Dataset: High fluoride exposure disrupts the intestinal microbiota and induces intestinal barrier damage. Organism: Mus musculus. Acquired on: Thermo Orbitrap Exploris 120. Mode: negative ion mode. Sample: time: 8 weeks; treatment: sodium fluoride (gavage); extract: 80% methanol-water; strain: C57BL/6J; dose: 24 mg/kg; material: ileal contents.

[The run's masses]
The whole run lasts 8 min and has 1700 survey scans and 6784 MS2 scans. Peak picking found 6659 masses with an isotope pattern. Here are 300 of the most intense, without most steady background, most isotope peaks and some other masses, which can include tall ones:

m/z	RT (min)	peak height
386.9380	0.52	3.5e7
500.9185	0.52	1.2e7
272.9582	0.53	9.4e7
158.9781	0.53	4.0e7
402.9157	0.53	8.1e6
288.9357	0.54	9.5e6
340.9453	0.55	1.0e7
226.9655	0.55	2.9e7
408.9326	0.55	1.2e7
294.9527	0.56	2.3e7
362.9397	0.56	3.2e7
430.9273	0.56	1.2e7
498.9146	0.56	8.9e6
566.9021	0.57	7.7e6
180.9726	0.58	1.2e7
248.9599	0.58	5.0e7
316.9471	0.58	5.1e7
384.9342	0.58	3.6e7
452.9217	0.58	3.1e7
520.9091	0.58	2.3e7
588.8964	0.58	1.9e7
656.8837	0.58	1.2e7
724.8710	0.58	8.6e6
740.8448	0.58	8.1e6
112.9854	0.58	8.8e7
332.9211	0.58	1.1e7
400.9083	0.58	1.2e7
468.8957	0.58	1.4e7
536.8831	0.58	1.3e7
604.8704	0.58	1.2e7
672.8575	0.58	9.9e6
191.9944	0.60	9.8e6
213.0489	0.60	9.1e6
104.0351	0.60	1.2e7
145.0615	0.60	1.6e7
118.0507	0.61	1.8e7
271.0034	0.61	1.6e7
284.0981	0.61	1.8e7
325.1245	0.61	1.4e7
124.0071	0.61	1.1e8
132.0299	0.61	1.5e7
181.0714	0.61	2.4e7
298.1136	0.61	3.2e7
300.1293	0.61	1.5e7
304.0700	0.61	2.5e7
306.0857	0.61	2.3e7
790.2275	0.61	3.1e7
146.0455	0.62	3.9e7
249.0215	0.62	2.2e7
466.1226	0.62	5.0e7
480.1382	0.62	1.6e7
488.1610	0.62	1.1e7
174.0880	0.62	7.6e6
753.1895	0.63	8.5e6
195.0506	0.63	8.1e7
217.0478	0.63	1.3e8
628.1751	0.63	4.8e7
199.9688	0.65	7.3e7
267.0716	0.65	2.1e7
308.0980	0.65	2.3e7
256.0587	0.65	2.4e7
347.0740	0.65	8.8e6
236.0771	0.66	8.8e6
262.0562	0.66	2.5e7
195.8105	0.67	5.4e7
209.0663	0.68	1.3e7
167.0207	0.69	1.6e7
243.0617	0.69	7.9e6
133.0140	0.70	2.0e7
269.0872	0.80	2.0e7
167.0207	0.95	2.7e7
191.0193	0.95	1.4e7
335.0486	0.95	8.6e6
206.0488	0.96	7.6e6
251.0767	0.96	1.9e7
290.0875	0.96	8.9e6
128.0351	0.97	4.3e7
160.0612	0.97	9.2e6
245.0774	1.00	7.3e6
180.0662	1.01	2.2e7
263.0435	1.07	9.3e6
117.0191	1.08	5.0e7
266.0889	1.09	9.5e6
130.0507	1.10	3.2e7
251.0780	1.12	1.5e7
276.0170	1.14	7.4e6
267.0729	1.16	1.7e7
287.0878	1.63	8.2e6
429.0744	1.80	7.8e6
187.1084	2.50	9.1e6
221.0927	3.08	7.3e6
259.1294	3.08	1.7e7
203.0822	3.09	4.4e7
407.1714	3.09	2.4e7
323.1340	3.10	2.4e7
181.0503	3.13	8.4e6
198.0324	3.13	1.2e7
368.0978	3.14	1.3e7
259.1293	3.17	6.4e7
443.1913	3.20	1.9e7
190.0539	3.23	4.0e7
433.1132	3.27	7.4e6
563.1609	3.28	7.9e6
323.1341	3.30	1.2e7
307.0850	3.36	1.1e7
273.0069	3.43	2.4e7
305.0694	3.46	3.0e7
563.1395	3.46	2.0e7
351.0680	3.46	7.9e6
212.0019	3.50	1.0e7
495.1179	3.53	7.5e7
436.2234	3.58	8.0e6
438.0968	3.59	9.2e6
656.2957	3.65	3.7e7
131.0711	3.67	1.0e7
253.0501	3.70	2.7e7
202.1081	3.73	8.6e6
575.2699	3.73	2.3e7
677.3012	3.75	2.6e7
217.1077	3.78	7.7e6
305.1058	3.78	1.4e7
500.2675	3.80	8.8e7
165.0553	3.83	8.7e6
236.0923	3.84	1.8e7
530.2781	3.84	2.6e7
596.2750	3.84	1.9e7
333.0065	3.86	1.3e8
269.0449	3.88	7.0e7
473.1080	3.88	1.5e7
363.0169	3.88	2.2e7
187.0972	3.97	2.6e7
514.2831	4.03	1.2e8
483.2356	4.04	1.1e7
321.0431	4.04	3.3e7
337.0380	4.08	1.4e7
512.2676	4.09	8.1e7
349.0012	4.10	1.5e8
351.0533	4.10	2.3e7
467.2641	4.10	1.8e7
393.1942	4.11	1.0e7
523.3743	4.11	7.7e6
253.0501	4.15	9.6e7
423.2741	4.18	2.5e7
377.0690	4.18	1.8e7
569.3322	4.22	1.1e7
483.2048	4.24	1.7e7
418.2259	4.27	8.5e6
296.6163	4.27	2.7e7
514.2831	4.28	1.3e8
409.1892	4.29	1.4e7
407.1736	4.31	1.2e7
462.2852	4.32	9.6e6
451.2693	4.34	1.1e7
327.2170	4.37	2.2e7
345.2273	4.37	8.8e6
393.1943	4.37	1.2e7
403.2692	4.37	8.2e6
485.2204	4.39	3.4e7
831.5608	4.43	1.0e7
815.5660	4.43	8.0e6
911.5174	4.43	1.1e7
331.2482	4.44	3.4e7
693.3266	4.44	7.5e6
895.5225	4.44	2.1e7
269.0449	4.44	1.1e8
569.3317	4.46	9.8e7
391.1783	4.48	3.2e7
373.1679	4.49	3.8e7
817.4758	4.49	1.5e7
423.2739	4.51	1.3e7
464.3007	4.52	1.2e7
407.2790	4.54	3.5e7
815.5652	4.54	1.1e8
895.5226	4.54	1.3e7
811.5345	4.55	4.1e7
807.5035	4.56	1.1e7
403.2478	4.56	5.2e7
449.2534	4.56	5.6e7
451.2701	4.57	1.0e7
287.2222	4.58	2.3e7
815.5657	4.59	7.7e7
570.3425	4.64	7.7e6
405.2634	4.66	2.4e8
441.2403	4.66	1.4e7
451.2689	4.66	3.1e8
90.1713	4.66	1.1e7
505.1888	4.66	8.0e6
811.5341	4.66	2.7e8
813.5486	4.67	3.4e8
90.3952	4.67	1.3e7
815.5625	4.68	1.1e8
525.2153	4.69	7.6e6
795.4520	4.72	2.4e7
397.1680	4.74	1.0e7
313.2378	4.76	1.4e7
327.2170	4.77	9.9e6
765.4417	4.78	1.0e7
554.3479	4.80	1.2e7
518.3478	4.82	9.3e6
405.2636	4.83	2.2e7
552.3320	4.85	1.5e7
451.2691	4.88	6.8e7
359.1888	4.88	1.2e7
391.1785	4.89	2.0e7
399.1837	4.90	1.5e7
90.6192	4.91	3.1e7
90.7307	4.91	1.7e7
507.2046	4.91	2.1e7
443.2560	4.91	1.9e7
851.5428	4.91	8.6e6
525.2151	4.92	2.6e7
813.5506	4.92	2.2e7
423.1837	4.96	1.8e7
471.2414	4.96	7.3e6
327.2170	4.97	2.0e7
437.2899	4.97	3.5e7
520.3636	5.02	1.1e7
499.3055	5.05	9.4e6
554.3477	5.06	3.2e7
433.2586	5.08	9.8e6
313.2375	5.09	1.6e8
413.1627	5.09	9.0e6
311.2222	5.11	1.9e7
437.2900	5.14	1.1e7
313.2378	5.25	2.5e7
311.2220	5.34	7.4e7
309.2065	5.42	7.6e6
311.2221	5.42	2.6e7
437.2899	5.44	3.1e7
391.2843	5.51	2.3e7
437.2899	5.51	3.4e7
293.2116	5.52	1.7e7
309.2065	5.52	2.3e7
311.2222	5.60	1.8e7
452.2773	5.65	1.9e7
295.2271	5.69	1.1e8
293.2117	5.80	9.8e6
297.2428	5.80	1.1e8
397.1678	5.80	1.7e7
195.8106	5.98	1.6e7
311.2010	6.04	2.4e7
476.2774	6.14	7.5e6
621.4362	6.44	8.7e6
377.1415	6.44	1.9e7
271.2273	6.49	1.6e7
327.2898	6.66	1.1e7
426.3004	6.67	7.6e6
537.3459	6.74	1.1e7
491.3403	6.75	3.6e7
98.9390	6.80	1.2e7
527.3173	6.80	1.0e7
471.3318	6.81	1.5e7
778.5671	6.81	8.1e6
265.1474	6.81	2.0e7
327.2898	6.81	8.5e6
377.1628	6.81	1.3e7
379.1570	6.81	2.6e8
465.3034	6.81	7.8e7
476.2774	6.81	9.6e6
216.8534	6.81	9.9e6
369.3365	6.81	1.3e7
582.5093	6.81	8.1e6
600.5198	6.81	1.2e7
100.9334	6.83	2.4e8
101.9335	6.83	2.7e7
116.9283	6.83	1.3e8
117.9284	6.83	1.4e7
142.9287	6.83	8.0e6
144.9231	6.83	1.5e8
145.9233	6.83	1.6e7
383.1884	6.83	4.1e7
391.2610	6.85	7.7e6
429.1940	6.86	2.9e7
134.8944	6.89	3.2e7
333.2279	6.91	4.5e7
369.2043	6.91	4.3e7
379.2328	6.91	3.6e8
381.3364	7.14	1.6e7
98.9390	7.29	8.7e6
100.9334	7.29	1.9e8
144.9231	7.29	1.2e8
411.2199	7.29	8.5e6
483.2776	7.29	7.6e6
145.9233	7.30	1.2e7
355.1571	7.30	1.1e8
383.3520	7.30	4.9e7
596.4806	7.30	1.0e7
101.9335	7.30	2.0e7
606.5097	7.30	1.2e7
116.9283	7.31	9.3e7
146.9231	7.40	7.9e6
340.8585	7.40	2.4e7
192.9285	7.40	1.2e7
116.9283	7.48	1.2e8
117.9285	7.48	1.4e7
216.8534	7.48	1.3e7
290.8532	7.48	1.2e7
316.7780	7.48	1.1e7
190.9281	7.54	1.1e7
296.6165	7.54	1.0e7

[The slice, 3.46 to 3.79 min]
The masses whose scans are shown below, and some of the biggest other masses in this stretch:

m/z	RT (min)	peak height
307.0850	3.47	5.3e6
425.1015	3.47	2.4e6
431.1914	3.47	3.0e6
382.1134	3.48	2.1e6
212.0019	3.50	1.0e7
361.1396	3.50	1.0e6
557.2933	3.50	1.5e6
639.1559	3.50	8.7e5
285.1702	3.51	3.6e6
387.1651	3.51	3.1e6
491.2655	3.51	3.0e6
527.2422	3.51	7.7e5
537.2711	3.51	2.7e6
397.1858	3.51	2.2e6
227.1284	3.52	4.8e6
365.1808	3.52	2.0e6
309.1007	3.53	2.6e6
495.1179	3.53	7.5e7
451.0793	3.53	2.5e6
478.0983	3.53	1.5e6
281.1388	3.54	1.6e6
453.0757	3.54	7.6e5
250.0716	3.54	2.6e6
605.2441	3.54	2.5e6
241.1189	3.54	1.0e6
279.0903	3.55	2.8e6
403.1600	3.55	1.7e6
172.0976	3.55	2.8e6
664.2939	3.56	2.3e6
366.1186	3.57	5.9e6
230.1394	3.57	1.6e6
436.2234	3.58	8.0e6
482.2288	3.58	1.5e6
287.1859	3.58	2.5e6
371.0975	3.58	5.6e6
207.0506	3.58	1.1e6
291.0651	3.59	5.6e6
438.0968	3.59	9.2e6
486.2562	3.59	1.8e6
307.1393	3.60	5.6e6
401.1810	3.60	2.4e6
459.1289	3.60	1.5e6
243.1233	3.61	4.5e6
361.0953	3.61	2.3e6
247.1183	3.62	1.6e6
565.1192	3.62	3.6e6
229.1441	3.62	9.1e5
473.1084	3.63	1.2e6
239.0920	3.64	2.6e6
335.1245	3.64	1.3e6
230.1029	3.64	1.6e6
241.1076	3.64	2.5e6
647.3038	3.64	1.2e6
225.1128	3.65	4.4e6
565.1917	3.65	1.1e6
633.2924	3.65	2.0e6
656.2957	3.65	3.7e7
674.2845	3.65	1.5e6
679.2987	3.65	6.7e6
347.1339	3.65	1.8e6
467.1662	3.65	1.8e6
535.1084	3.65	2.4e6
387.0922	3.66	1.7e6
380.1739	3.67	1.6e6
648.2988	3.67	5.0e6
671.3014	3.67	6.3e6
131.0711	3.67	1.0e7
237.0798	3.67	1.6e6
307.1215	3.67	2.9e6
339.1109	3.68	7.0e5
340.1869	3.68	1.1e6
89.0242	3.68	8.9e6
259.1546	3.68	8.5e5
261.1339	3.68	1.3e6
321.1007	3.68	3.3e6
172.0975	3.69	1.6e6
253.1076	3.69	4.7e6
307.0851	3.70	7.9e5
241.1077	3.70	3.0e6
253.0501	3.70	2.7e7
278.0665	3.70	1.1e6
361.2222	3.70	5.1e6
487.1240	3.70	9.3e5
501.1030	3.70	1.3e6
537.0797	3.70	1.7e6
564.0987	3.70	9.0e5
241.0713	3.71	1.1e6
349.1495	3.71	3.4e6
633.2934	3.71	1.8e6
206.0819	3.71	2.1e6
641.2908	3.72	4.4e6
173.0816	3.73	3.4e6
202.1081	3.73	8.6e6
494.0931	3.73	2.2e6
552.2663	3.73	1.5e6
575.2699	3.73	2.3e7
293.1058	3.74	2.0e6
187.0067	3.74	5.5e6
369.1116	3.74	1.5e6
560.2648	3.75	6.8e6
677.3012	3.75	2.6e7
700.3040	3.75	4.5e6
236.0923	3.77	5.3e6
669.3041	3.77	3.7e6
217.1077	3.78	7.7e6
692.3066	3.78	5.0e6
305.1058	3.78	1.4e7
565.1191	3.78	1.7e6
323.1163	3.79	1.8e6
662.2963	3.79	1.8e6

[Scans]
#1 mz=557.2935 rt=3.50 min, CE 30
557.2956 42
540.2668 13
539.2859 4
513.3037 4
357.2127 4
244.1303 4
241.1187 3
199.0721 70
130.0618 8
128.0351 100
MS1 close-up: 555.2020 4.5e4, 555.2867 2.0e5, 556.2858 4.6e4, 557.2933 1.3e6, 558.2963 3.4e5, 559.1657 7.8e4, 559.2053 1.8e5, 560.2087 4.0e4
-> Ion formula probably C24H41N6O9-. Estimated probability 0.51.
Peak assignments:
128.0351: C5H6NO3-
130.0618: C4H8N3O2-
199.0721: C8H11N2O4-
244.1303: C10H18N3O4-
513.3037: C23H41N6O7- loss of CO2
540.2668: C24H38N5O9- loss of NH3
557.2956: C24H41N6O9- (precursor)

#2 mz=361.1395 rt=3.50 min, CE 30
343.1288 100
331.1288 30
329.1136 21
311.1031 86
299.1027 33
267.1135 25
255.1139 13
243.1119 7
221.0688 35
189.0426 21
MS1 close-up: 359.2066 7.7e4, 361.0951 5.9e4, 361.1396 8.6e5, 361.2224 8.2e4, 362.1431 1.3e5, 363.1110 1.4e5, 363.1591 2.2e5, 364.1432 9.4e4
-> Ion formula probably C18H21N2O6-. Estimated probability 0.51.
Peak assignments:
189.0426: C10H7NO3-•
221.0688: C11H11NO4-•
255.1139: C15H15N2O2-
267.1135: C16H15N2O2- loss of C2H6O4
299.1027: C16H15N2O4- loss of C2H6O2
311.1031: C17H15N2O4-
329.1136: C17H17N2O5- loss of CH4O
331.1288: C17H19N2O5- loss of CH2O
343.1288: C18H19N2O5- loss of H2O

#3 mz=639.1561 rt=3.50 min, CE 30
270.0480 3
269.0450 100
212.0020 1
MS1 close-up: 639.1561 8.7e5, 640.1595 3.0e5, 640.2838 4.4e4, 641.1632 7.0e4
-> Composition C28H31O17-; not identified further. Estimated probability 0.98.
Peak assignments:
269.0450: C15H9O5-

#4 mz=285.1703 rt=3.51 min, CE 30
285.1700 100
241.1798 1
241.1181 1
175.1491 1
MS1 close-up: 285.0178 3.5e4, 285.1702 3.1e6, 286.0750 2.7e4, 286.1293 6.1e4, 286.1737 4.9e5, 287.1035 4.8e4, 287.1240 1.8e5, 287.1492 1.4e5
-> Composition C15H25O5-; not identified further. Estimated probability 0.93.
Peak assignments:
175.1491: C13H19-
241.1798: C14H25O3- loss of CO2
285.1700: C15H25O5- (precursor)

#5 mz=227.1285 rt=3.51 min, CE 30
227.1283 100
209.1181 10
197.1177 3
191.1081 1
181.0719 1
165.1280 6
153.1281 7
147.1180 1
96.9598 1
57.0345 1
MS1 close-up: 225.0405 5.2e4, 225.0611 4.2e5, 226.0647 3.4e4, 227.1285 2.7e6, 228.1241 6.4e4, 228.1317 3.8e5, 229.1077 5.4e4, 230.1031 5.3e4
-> Composition C12H19O4-; not identified further. Estimated probability 1.00.
Peak assignments:
57.0345: C3H5O-
147.1180: C11H15- loss of CH4O4
153.1281: C10H17O- loss of C2H2O3
165.1280: C11H17O- loss of CH2O3
191.1081: C12H15O2- loss of 2 H2O
197.1177: C11H17O3- loss of CH2O
209.1181: C12H17O3- loss of H2O
227.1283: C12H19O4- (precursor)

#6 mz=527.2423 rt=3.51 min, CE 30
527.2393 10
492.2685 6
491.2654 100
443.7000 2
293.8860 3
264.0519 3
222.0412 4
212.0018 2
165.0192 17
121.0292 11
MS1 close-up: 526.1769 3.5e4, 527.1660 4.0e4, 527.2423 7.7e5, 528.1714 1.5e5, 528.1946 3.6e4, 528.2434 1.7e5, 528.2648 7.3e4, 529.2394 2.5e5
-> Neutral losses: HCl to 491.2654.

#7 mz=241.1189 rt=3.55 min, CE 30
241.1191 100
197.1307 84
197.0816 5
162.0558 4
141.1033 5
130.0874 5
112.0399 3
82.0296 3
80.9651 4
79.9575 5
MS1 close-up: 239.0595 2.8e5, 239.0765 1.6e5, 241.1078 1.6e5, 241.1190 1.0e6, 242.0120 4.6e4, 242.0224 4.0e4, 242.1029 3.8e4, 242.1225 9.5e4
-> Composition C11H17N2O4-; not identified further. May be an in-source fragment.

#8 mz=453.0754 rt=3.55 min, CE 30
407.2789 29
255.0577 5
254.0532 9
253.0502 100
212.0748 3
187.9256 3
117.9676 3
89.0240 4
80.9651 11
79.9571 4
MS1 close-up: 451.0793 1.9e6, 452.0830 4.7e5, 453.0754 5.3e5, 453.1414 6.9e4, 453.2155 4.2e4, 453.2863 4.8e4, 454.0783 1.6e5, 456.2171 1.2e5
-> Tentative formulas, best first: C22H17N2O7S- 0.34.

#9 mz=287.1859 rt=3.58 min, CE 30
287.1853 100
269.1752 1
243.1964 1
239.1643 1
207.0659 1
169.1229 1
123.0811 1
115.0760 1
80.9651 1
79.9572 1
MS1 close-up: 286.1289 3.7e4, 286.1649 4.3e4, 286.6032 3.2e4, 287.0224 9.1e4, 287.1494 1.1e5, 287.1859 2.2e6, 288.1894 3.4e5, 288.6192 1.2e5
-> Likely formula C15H28O5 ([M-H]-, ion C15H27O5-). Estimated probability 0.87.
Peak assignments:
115.0760: C6H11O2-
123.0811: C8H11O-
169.1229: C10H17O2-
239.1643: C14H23O3- loss of CH4O2
243.1964: C14H27O3- loss of CO2
269.1752: C15H25O4- loss of H2O
287.1853: C15H27O5- (precursor)

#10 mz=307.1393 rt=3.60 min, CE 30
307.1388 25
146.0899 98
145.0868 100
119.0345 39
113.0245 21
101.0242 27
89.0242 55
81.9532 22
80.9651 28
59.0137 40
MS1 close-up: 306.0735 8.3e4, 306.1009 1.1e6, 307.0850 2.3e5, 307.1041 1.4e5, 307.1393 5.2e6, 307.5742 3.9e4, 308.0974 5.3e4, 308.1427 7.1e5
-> Likely formula C13H24O8 ([M-H]-, ion C13H23O8-). Estimated probability 0.84.
Peak assignments:
59.0137: C2H3O2-
89.0242: C3H5O3-
101.0242: C4H5O3-
113.0245: C5H5O3-
119.0345: C4H7O4-
145.0868: C7H13O3-
307.1388: C13H23O8- (precursor)

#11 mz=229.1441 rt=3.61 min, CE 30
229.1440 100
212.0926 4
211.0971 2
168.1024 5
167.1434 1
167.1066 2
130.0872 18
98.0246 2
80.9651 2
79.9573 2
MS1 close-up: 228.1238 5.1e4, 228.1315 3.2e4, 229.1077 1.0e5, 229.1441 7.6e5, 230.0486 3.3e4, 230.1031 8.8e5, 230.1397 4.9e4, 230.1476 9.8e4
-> Composition C12H21O4-; not identified further.

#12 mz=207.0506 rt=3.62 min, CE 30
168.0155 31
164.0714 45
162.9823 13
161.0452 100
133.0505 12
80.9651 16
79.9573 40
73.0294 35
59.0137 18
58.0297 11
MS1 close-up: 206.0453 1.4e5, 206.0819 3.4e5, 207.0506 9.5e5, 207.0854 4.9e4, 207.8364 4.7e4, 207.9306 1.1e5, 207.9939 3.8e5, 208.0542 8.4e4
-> Composition C7H11O7-; not identified further. Estimated probability 0.99.
Peak assignments:
59.0137: C2H3O2-
73.0294: C3H5O2-
133.0505: C5H9O4- loss of C2H2O3
161.0452: C6H9O5- loss of CH2O2

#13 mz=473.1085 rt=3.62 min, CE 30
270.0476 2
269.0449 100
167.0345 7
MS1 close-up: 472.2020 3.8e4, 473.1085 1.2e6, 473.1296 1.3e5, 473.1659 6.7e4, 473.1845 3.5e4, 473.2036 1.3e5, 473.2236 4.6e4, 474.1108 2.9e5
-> Composition C23H21O11-; not identified further. May be an in-source fragment. Estimated probability 0.92.
Peak assignments:
167.0345: C8H7O4-
269.0449: C15H9O5-

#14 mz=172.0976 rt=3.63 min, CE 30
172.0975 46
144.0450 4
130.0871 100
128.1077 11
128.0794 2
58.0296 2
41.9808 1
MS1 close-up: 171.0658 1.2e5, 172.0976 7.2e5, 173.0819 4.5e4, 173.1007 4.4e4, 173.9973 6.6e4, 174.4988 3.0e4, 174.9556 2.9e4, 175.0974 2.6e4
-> Composition C8H14NO3-; not identified further. Estimated probability 1.00. Class: Carboxylic acids and derivatives. May be an in-source fragment.
Peak assignments:
128.1077: C7H14NO- loss of CO2
130.0871: C6H12NO2- loss of C2H2O
172.0975: C8H14NO3- (precursor)

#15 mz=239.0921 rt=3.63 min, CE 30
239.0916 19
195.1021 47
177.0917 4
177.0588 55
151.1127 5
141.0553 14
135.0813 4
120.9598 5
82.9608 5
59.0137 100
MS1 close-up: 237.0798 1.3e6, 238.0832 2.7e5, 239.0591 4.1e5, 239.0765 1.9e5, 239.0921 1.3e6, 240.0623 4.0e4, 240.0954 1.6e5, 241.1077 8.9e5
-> Likely formula C12H16O5 ([M-H]-, ion C12H15O5-). Estimated probability 0.95.
Peak assignments:
59.0137: C2H3O2-
141.0553: C7H9O3- loss of C5H6O2
151.1127: C10H15O- loss of C2O4
177.0917: C11H13O2- loss of CH2O3
195.1021: C11H15O3- loss of CO2
239.0916: C12H15O5- (precursor)
Structure candidates for C12H16O5 [M-H]-, most likely first:
O=C(O)CC=CCC1C(=O)CCC1CC(=O)O (in silico) (12%)
2-carboxyethyl-5-furanpentanoic acid, O=C(O)CCCCc1ccc(CCC(=O)O)o1 (7%)
O=C(O)CC1CCC2OC3CC2(CCC3=O)O1 (7%)
O=C(O)CC1CCC2OC3CC2(CC2OC23)O1 (5%)
3-methyl-5-carboxypropyl-2-furanpropanoic acid, Cc1cc(CCCC(=O)O)oc1CCC(=O)O (3%)
none of these (66%)

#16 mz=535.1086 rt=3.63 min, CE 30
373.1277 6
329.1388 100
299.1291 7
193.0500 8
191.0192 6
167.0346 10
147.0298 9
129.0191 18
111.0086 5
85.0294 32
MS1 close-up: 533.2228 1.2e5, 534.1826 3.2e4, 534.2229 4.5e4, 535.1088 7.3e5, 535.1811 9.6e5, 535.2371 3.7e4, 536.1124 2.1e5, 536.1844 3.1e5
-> Likely formula C24H24O14 ([M-H]-, ion C24H23O14-). The spectrum may be mixed.

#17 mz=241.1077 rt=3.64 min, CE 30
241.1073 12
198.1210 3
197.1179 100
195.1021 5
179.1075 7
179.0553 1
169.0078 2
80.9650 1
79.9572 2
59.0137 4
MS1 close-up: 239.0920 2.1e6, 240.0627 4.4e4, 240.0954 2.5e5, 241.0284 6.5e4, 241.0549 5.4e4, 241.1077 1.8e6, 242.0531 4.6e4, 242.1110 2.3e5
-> Composition C12H17O5-; not identified further. Estimated probability 1.00.
Peak assignments:
179.1075: C11H15O2- loss of CH2O3
195.1021: C11H15O3- loss of CH2O2
197.1179: C11H17O3- loss of CO2
241.1073: C12H17O5- (precursor)

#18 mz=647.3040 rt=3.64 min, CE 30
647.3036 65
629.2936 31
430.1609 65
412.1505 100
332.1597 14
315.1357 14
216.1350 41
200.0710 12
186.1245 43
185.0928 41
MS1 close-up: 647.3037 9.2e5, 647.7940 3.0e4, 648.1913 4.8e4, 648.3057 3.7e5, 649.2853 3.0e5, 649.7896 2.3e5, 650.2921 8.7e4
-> Neutral losses: H2O to 629.2936.

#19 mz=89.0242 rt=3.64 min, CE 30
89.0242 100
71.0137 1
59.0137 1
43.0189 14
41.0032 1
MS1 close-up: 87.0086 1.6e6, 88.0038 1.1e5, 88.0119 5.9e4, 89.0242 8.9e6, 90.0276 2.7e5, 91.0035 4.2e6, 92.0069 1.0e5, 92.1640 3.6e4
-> Composition C3H5O3-; not identified further. Estimated probability 1.00.
Peak assignments:
41.0032: C2HO- loss of CH4O2
43.0189: C2H3O- loss of CH2O2
59.0137: C2H3O2- loss of CH2O
71.0137: C3H3O2- loss of H2O
89.0242: C3H5O3- (precursor)

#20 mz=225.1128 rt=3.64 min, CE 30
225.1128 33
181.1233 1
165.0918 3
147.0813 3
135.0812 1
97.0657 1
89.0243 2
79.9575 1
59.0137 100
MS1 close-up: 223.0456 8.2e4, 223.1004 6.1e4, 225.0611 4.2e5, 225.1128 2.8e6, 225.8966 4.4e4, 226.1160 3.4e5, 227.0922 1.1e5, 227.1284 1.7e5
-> Composition C12H17O4-; not identified further. Estimated probability 1.00.
Peak assignments:
59.0137: C2H3O2-
225.1128: C12H17O4- (precursor)

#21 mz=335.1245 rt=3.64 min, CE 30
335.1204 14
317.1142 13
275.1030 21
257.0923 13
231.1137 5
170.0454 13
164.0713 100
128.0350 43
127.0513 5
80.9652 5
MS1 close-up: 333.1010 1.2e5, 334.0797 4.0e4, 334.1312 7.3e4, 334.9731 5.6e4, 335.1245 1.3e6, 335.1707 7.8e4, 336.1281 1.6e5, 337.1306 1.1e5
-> Composition C16H19N2O6-; not identified further. Estimated probability 0.99. Class: Carboxylic acids and derivatives.
Peak assignments:
127.0513: C5H7N2O2-
128.0350: C5H6NO3-
164.0713: C9H10NO2-
170.0454: C7H8NO4-
231.1137: C13H15N2O2-
257.0923: C14H13N2O3- loss of C2H6O3
275.1030: C14H15N2O4- loss of C2H4O2
317.1142: C16H17N2O5- loss of H2O
335.1204: C16H19N2O6- (precursor)

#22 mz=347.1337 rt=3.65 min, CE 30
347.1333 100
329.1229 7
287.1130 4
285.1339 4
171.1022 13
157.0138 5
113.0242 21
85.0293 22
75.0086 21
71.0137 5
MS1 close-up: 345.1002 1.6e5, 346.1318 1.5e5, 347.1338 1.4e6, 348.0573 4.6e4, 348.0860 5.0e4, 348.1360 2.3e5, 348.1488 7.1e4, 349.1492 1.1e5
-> Composition C15H23O9-; not identified further. Estimated probability 1.00.
Peak assignments:
71.0137: C3H3O2-
75.0086: C2H3O3-
85.0293: C4H5O2-
113.0242: C5H5O3-
157.0138: C6H5O5-
171.1022: C9H15O3-
285.1339: C14H21O6- loss of CH2O3
287.1130: C13H19O7- loss of C2H4O2
329.1229: C15H21O8- loss of H2O
347.1333: C15H23O9- (precursor)

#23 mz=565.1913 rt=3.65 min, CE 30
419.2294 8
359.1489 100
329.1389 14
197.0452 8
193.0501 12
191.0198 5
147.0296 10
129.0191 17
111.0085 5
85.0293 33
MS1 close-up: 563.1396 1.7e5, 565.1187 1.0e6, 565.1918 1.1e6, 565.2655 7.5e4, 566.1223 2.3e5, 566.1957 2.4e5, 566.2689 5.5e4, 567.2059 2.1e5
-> Composition C27H33O13-; not identified further. Estimated probability 0.98.
Peak assignments:
85.0293: C4H5O2-
111.0085: C5H3O3-
129.0191: C5H5O4-
147.0296: C5H7O5-
191.0198: C6H7O7-
193.0501: C10H9O4-
197.0452: C9H9O5-
329.1389: C19H21O5-
359.1489: C20H23O6-

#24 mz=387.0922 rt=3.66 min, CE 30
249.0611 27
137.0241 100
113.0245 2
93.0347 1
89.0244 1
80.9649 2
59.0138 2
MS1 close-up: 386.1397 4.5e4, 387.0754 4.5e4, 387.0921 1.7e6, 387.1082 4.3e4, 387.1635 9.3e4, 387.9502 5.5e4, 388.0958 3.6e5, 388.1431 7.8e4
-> Composition C16H19O11-; not identified further. Estimated probability 1.00. Class: Organooxygen compounds.
Peak assignments:
137.0241: C7H5O3-
249.0611: C9H13O8-

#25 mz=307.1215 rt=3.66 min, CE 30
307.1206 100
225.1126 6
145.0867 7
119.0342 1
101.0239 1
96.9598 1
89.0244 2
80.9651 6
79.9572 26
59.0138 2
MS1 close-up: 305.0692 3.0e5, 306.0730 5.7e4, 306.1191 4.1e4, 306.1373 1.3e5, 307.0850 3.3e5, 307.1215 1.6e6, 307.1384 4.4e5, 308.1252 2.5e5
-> Likely formula C13H24O6S ([M-H]-, ion C13H23O6S-). Estimated probability 0.74.
Peak assignments:
59.0138: C2H3O2-
80.9651: HO3S-
89.0244: C3H5O3-
96.9598: HO4S-
101.0239: C4H5O3-
119.0342: C4H7O4-
145.0867: C7H13O3-
225.1126: C12H17O4-
307.1206: C13H23O6S- (precursor)

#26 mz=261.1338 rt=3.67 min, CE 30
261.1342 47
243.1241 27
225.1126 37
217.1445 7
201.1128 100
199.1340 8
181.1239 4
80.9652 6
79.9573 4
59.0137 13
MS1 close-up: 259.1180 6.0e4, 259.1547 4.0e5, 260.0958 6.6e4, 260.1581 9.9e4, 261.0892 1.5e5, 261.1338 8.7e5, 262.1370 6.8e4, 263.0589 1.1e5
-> Composition C12H21O6-; not identified further. Estimated probability 1.00.
Peak assignments:
59.0137: C2H3O2-
199.1340: C11H19O3- loss of CH2O3
201.1128: C10H17O4- loss of C2H4O2
217.1445: C11H21O4- loss of CO2
225.1126: C12H17O4- loss of 2 H2O
243.1241: C12H19O5- loss of H2O
261.1342: C12H21O6- (precursor)

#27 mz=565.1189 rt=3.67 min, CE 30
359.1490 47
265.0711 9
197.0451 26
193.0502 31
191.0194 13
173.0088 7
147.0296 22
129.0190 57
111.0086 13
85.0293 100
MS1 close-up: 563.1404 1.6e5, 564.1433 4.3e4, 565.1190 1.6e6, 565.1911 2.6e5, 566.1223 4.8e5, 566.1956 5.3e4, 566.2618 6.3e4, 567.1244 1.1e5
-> Likely formula C25H26O15 ([M-H]-, ion C25H25O15-). Estimated probability 0.98. Class: Organooxygen compounds.
Peak assignments:
85.0293: C4H5O2-
111.0086: C5H3O3-
129.0190: C5H5O4-
147.0296: C5H7O5-
173.0088: C6H5O6-
191.0194: C6H7O7-
193.0502: C10H9O4-
197.0451: C9H9O5-
265.0711: C13H13O6-
Structure candidates for C25H26O15 [M-H]-, most likely first:
COc1cc(C=CC(=O)OC(C(=O)O)C(O)C(O)C(OC(=O)c2cc(OC)c(O)c(OC)c2)C(=O)O)ccc1O (in silico) (9%)
COc1cc(C=CC(=O)OC(C(O)C(=O)O)C(O)C(OC(=O)c2cc(OC)c(O)c(OC)c2)C(=O)O)ccc1O (in silico) (4%)
COc1cc(C=CC(=O)OC(C(OC(=O)c2cc(OC)c(O)c(OC)c2)C(=O)O)C(O)C(O)C(=O)O)ccc1O (in silico) (3%)
none of these (84%)

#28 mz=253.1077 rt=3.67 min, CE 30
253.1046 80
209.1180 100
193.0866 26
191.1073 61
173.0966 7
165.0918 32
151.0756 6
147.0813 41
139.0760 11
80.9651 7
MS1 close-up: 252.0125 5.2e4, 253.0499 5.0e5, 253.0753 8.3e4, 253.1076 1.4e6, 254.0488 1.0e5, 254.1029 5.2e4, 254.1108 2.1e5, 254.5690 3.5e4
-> Composition C13H17O5-; not identified further. Estimated probability 1.00.
Peak assignments:
139.0760: C8H11O2-
147.0813: C10H11O-
151.0756: C9H11O2-
165.0918: C10H13O2- loss of C3H4O3
173.0966: C12H13O- loss of CH4O4
191.1073: C12H15O2- loss of CH2O3
193.0866: C11H13O3- loss of C2H4O2
209.1180: C12H17O3- loss of CO2

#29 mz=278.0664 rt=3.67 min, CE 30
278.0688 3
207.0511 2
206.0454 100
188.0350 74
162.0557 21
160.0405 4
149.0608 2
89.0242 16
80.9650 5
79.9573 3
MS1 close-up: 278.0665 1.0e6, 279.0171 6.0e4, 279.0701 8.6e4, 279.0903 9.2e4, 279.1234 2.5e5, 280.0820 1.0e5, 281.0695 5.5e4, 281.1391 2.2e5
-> Likely formula C13H13NO6 ([M-H]-, ion C13H12NO6-). Estimated probability 0.97.
Peak assignments:
89.0242: C3H5O3-
162.0557: C9H8NO2-
188.0350: C10H6NO3- loss of C3H6O3
206.0454: C10H8NO4- loss of C3H4O2
278.0688: C13H12NO6- (precursor)

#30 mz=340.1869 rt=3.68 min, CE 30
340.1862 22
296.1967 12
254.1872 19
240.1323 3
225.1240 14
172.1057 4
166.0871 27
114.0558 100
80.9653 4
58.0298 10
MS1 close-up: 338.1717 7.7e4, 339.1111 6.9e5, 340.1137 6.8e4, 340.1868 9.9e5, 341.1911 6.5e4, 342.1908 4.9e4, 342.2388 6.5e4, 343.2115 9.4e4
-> Likely formula C16H27N3O5 ([M-H]-, ion C16H26N3O5-). Estimated probability 0.98.
Peak assignments:
58.0298: C2H4NO-
114.0558: C5H8NO2-
166.0871: C9H12NO2-
225.1240: C11H17N2O3-
254.1872: C13H24N3O2- loss of C3H2O3
296.1967: C15H26N3O3- loss of CO2
340.1862: C16H26N3O5- (precursor)
Structure candidates for C16H27N3O5 [M-H]-, most likely first:
CC(=O)NC(C)C(=O)NC(CC(C)C)C(=O)N1CCCC1C(=O)O (in silico) (11%)
none of these (89%)

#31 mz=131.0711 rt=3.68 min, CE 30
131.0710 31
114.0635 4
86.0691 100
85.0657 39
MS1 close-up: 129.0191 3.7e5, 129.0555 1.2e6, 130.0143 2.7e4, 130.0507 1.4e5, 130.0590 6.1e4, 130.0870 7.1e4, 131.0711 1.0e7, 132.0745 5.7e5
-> Composition C6H11O3-; not identified further. Much of the strong signal is not assigned to this ion.

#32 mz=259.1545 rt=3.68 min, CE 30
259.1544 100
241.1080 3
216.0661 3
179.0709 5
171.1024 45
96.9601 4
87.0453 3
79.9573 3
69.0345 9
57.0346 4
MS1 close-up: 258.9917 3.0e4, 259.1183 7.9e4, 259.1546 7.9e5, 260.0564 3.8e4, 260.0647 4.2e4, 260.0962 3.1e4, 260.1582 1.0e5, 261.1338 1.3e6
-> Ion formula probably C13H23O5-. A better scan would help confirm this. Estimated probability 0.81.
Peak assignments:
57.0346: C3H5O-
69.0345: C4H5O-
87.0453: C4H7O2-
171.1024: C9H15O3- loss of C4H8O2
179.0709: C10H11O3-
259.1544: C13H23O5- (precursor)

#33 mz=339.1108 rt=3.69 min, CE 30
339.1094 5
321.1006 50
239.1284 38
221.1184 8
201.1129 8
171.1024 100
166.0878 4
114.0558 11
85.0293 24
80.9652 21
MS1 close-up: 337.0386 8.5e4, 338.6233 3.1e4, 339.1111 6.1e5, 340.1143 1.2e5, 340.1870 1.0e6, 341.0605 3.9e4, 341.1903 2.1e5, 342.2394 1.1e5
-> Ion formula probably C13H23O8S-. Another ion of the same compound would help confirm this. Estimated probability 0.65.
Peak assignments:
80.9652: HO3S-
85.0293: C4H5O2-
171.1024: C9H15O3-
201.1129: C10H17O4-
239.1284: C13H19O4-
321.1006: C13H21O7S- loss of H2O
339.1094: C13H23O8S- (precursor)

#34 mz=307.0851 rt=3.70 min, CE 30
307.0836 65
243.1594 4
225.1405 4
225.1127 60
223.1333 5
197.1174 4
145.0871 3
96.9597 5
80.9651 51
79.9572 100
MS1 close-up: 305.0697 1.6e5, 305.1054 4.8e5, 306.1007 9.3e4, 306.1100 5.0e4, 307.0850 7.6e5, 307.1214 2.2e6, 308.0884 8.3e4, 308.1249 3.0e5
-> Composition C12H19O7S-; not identified further. A better scan would help confirm this. Estimated probability 0.97. The spectrum may be mixed.
Peak assignments:
80.9651: HO3S-
96.9597: HO4S-
225.1127: C12H17O4- loss of H2O3S
307.0836: C12H19O7S- (precursor)

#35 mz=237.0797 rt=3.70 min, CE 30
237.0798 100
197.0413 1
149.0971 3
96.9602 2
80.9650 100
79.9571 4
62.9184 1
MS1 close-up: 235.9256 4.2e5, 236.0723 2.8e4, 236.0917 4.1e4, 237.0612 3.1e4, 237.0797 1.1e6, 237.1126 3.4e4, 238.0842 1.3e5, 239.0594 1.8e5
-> Likely formula C9H18O5S ([M-H]-, ion C9H17O5S-). Estimated probability 1.00.
Peak assignments:
80.9650: HO3S-
237.0798: C9H17O5S- (precursor)
Structure candidates for C9H18O5S [M-H]-, most likely first:
CCCCCCOC(=O)CCS(=O)(=O)O (in silico) (5%)
1-hydroxy-3-oxononane-1-sulfonic acid, CCCCCCC(=O)CC(O)S(=O)(=O)O (4%)
CCCCCCC(CC(=O)O)S(=O)(=O)O (in silico) (3%)
none of these (88%)

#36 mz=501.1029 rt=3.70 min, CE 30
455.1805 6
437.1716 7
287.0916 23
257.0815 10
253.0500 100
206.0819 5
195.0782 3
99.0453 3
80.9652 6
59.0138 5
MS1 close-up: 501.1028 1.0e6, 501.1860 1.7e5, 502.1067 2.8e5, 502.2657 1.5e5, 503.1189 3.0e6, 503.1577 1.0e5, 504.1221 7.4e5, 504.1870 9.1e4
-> Likely formula C24H22O12 ([M-H]-, ion C24H21O12-). Estimated probability 0.94.
Peak assignments:
59.0138: C2H3O2-
253.0500: C15H9O4-
257.0815: C15H13O4-
287.0916: C16H15O5-
Structure candidates for C24H22O12 [M-H]-, most likely first:
O=C(O)CC(=O)OCC1OC(Oc2cc(O)c3c(=O)c(-c4ccccc4)coc3c2)C(O)C(O)C1O (6%)
Malonyldaidzin, O=C(O)CC(=O)OCC1OC(Oc2ccc3c(=O)c(-c4ccc(O)cc4)coc3c2)C(O)C(O)C1O (5%)
O=C(O)CC(=O)OCC1OC(Oc2cccc3c(=O)c(-c4ccc(O)cc4)coc23)C(O)C(O)C1O (4%)
none of these (85%)

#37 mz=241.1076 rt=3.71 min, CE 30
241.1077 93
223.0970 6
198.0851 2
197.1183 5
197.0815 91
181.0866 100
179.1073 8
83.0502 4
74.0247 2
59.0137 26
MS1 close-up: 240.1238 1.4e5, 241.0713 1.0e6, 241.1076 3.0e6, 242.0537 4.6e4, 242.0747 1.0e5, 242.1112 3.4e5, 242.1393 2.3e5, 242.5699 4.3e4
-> Composition C12H17O5-; not identified further. Estimated probability 1.00.
Peak assignments:
59.0137: C2H3O2-
83.0502: C5H7O-
179.1073: C11H15O2- loss of CH2O3
181.0866: C10H13O3- loss of C2H4O2
197.0815: C10H13O4- loss of C2H4O
197.1183: C11H17O3- loss of CO2
223.0970: C12H15O4- loss of H2O
241.1077: C12H17O5- (precursor)

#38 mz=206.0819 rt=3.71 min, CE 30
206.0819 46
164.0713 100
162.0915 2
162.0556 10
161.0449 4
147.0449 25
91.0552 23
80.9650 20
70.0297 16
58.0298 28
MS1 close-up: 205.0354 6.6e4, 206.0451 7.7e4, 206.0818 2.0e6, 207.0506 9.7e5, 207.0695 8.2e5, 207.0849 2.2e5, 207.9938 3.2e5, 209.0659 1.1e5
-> Level 2: N-acetylphenylalanine | C11H13NO3 | [M-H]- | CC(=O)NC(Cc1ccccc1)C(=O)O Isomers are not excluded. (Organic acids and derivatives / Carboxylic acids and derivatives).
Peak assignments:
58.0298: C2H4NO-
70.0297: C3H4NO-
91.0552: C7H7- (*Cc1ccccc1)
147.0449: C9H7O2- (*C(Cc1ccccc1)C(=O)O)
164.0713: C9H10NO2- loss of C2H2O
206.0819: C11H12NO3- (precursor)

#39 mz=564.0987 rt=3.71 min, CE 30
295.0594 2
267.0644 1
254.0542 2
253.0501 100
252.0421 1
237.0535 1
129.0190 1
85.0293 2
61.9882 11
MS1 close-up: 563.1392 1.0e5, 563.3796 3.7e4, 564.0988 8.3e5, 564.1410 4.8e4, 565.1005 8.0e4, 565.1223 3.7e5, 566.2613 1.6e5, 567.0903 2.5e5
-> Appears at about the same time as scan 36, and the two masses fit one molecule, C24H22O12, as [M-H]- there and [M+NO3]- here. From this scan alone: Formula only (level 4): ion C16H28N3O15P2-; adduct uncertain.

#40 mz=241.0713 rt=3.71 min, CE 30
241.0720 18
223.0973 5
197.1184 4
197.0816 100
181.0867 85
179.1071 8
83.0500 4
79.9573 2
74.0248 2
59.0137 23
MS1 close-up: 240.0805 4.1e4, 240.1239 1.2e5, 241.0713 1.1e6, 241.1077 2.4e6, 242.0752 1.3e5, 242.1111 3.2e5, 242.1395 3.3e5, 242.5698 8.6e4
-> Likely formula C11H14O6 ([M-H]-, ion C11H13O6-). Estimated probability 0.71. The spectrum may be mixed.
Peak assignments:
59.0137: C2H3O2-
83.0500: C5H7O-
197.0816: C10H13O4- loss of CO2
241.0720: C11H13O6- (precursor)

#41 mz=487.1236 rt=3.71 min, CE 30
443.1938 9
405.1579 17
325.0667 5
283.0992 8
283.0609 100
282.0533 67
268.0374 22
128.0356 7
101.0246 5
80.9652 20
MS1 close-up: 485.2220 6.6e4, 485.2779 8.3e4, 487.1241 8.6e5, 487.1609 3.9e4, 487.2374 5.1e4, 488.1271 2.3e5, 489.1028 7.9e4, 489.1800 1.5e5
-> Likely formula C24H24O11 ([M-H]-, ion C24H23O11-). Estimated probability 0.98.
Peak assignments:
101.0246: C4H5O3-
268.0374: C15H8O5-•
282.0533: C16H10O5-•
283.0609: C16H11O5-

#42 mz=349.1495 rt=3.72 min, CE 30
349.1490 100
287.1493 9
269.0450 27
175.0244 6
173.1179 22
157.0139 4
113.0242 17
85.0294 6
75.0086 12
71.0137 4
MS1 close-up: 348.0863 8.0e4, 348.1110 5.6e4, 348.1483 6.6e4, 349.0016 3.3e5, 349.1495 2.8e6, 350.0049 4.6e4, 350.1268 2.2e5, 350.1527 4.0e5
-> Composition C15H25O9-; not identified further. Estimated probability 1.00.
Peak assignments:
71.0137: C3H3O2-
75.0086: C2H3O3-
85.0294: C4H5O2-
113.0242: C5H5O3-
157.0139: C6H5O5-
173.1179: C9H17O3-
175.0244: C6H7O6-
287.1493: C14H23O6- loss of CH2O3
349.1490: C15H25O9- (precursor)

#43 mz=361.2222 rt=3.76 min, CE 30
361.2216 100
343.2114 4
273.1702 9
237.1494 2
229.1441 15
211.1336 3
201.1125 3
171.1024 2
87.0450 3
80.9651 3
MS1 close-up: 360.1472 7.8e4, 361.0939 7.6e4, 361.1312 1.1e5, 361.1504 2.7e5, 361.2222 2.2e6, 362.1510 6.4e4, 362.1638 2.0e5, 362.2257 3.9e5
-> Likely formula C18H34O7 ([M-H]-, ion C18H33O7-). Estimated probability 0.99.
Peak assignments:
87.0450: C4H7O2-
171.1024: C9H15O3-
201.1125: C10H17O4-
211.1336: C12H19O3-
229.1441: C12H21O4-
273.1702: C14H25O5- loss of C4H8O2
343.2114: C18H31O6- loss of H2O
361.2216: C18H33O7- (precursor)
Structure candidates for C18H34O7 [M-H]-, most likely first:
CCC(O)C(O)CC(O)C(O)C=CC(O)CCCCCCCC(=O)O (in silico) (7%)
CCC(O)C(O)CC1OC(C(O)CCCCCCCC(=O)O)CC1O (in silico) (4%)
none of these (89%)

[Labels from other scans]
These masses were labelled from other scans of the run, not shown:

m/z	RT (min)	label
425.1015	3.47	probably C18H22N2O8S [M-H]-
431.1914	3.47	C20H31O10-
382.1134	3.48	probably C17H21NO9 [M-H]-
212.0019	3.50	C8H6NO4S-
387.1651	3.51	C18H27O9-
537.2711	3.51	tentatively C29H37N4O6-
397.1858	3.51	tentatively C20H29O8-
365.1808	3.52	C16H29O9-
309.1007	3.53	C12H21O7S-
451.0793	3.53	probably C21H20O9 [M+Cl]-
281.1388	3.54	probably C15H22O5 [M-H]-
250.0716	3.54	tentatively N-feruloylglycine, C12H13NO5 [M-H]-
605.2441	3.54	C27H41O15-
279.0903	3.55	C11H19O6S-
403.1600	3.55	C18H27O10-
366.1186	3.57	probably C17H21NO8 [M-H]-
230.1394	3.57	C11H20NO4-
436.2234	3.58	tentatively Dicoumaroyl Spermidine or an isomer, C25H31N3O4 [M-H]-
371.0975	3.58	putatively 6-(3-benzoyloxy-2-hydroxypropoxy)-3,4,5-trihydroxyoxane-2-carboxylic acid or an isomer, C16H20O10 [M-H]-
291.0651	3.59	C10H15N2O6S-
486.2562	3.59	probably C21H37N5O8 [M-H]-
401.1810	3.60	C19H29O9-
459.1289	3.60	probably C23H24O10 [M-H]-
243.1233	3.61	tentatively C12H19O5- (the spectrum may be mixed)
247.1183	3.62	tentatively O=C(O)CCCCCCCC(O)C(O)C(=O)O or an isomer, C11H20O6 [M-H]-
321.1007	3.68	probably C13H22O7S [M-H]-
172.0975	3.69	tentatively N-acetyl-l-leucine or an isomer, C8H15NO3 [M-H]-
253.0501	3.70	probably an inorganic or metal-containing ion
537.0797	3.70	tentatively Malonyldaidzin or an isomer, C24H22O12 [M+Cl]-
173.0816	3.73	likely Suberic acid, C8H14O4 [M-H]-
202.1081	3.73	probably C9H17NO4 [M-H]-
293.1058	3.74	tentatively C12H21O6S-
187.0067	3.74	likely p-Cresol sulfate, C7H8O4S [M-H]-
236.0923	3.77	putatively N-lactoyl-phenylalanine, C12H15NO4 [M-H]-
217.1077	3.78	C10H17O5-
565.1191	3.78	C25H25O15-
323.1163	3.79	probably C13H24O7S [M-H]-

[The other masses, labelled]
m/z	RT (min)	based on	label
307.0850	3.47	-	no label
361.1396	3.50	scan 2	tentatively C18H21N2O6-
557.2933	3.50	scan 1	tentatively C24H41N6O9-
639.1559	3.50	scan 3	C28H31O17-
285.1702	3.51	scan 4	C15H25O5-
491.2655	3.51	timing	probably [M-H]- of the molecule that gives 537.2711 (tentatively C28H36N4O4)
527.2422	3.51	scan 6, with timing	probably [M+Cl]- of the molecule that gives 537.2711 (tentatively C28H36N4O4)
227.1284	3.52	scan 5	C12H19O4-
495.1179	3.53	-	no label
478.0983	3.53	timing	probably [M+NO3]- of the molecule that gives 451.0793 (C21H20O9)
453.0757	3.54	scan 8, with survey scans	probably an isotope peak of 451.0793
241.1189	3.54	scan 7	probably C11H17N2O4-
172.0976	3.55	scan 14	C8H14NO3-
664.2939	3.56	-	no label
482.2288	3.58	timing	probably [M+HCOO]- of the molecule that gives 436.2234 (tentatively Dicoumaroyl Spermidine or an isomer)
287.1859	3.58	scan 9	probably C15H28O5 [M-H]-
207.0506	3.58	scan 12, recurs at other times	C7H11O7- (perhaps background, or a peak's tail)
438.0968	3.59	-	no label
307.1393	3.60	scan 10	probably C13H24O8 [M-H]-
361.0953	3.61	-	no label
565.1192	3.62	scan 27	probably C25H26O15 [M-H]-
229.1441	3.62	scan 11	probably C12H21O4-
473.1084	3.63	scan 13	probably C23H21O11-
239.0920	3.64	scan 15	probably C12H16O5 [M-H]-
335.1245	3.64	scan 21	C16H19N2O6-
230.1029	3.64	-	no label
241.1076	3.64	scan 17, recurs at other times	C12H17O5- (perhaps background, or a peak's tail)
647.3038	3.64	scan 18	no label
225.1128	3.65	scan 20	C12H17O4-
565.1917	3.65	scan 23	C27H33O13-
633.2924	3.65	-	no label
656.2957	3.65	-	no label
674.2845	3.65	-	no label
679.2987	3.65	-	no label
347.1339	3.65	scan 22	C15H23O9-
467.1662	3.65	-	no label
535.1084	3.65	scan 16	probably C24H24O14 [M-H]- (the spectrum may be mixed)
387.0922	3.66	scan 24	C16H19O11-
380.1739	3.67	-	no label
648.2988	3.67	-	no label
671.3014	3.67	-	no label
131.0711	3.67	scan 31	probably C6H11O3- (the spectrum may be mixed)
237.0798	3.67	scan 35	probably C9H18O5S [M-H]-
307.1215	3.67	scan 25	probably C13H24O6S [M-H]-
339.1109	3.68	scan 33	tentatively C13H23O8S-
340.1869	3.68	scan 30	probably C16H27N3O5 [M-H]-
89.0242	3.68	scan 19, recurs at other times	C3H5O3- (perhaps background, or a peak's tail)
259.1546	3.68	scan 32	tentatively C13H23O5-
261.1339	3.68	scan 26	C12H21O6-
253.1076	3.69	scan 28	C13H17O5-
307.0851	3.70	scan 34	probably C12H19O7S- (the spectrum may be mixed)
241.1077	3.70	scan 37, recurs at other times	C12H17O5- (perhaps background, or a peak's tail)
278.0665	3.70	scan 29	probably C13H13NO6 [M-H]-
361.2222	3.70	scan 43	probably C18H34O7 [M-H]-
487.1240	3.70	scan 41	probably C24H24O11 [M-H]-
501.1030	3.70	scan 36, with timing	probably [M-H]- of the molecule that gives 537.0797 (tentatively Malonyldaidzin or an isomer)
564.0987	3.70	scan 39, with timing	C16H28N3O15P2-, though it may just be [M+NO3]- of the molecule that gives 537.0797 (tentatively Malonyldaidzin or an isomer)
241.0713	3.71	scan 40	probably C11H14O6 [M-H]- (the spectrum may be mixed)
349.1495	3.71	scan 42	C15H25O9-
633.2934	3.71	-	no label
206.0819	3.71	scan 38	putatively N-acetylphenylalanine, C11H13NO3 [M-H]-
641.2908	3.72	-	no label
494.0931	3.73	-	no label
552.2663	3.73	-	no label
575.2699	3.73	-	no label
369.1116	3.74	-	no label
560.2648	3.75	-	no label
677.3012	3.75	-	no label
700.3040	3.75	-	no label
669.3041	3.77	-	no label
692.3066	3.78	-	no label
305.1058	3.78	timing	probably [M-H-H2O]- of the molecule that gives 323.1163 (C13H24O7S)
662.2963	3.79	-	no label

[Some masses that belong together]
- At 3.51 min, 3 masses probably come from one molecule, C28H36N4O4: 537.2711 [M+HCOO]-, 491.2655 [M-H]- and 527.2422 [M+Cl]-.
- At 3.53 min, 2 masses probably come from one molecule, C21H20O9: 451.0793 [M+Cl]- and 478.0983 [M+NO3]-.
- At 3.58 min, 2 masses probably come from one molecule, tentatively Dicoumaroyl Spermidine or an isomer (C25H31N3O4): 436.2234 [M-H]- and 482.2288 [M+HCOO]-.
- At 3.70 min, 2 masses probably come from one molecule, tentatively Malonyldaidzin or an isomer (C24H22O12): 537.0797 [M+Cl]- and 501.1030 [M-H]-.
- At 3.79 min, 2 masses probably come from one molecule, C13H24O7S: 323.1163 [M-H]- and 305.1058 [M-H-H2O]-.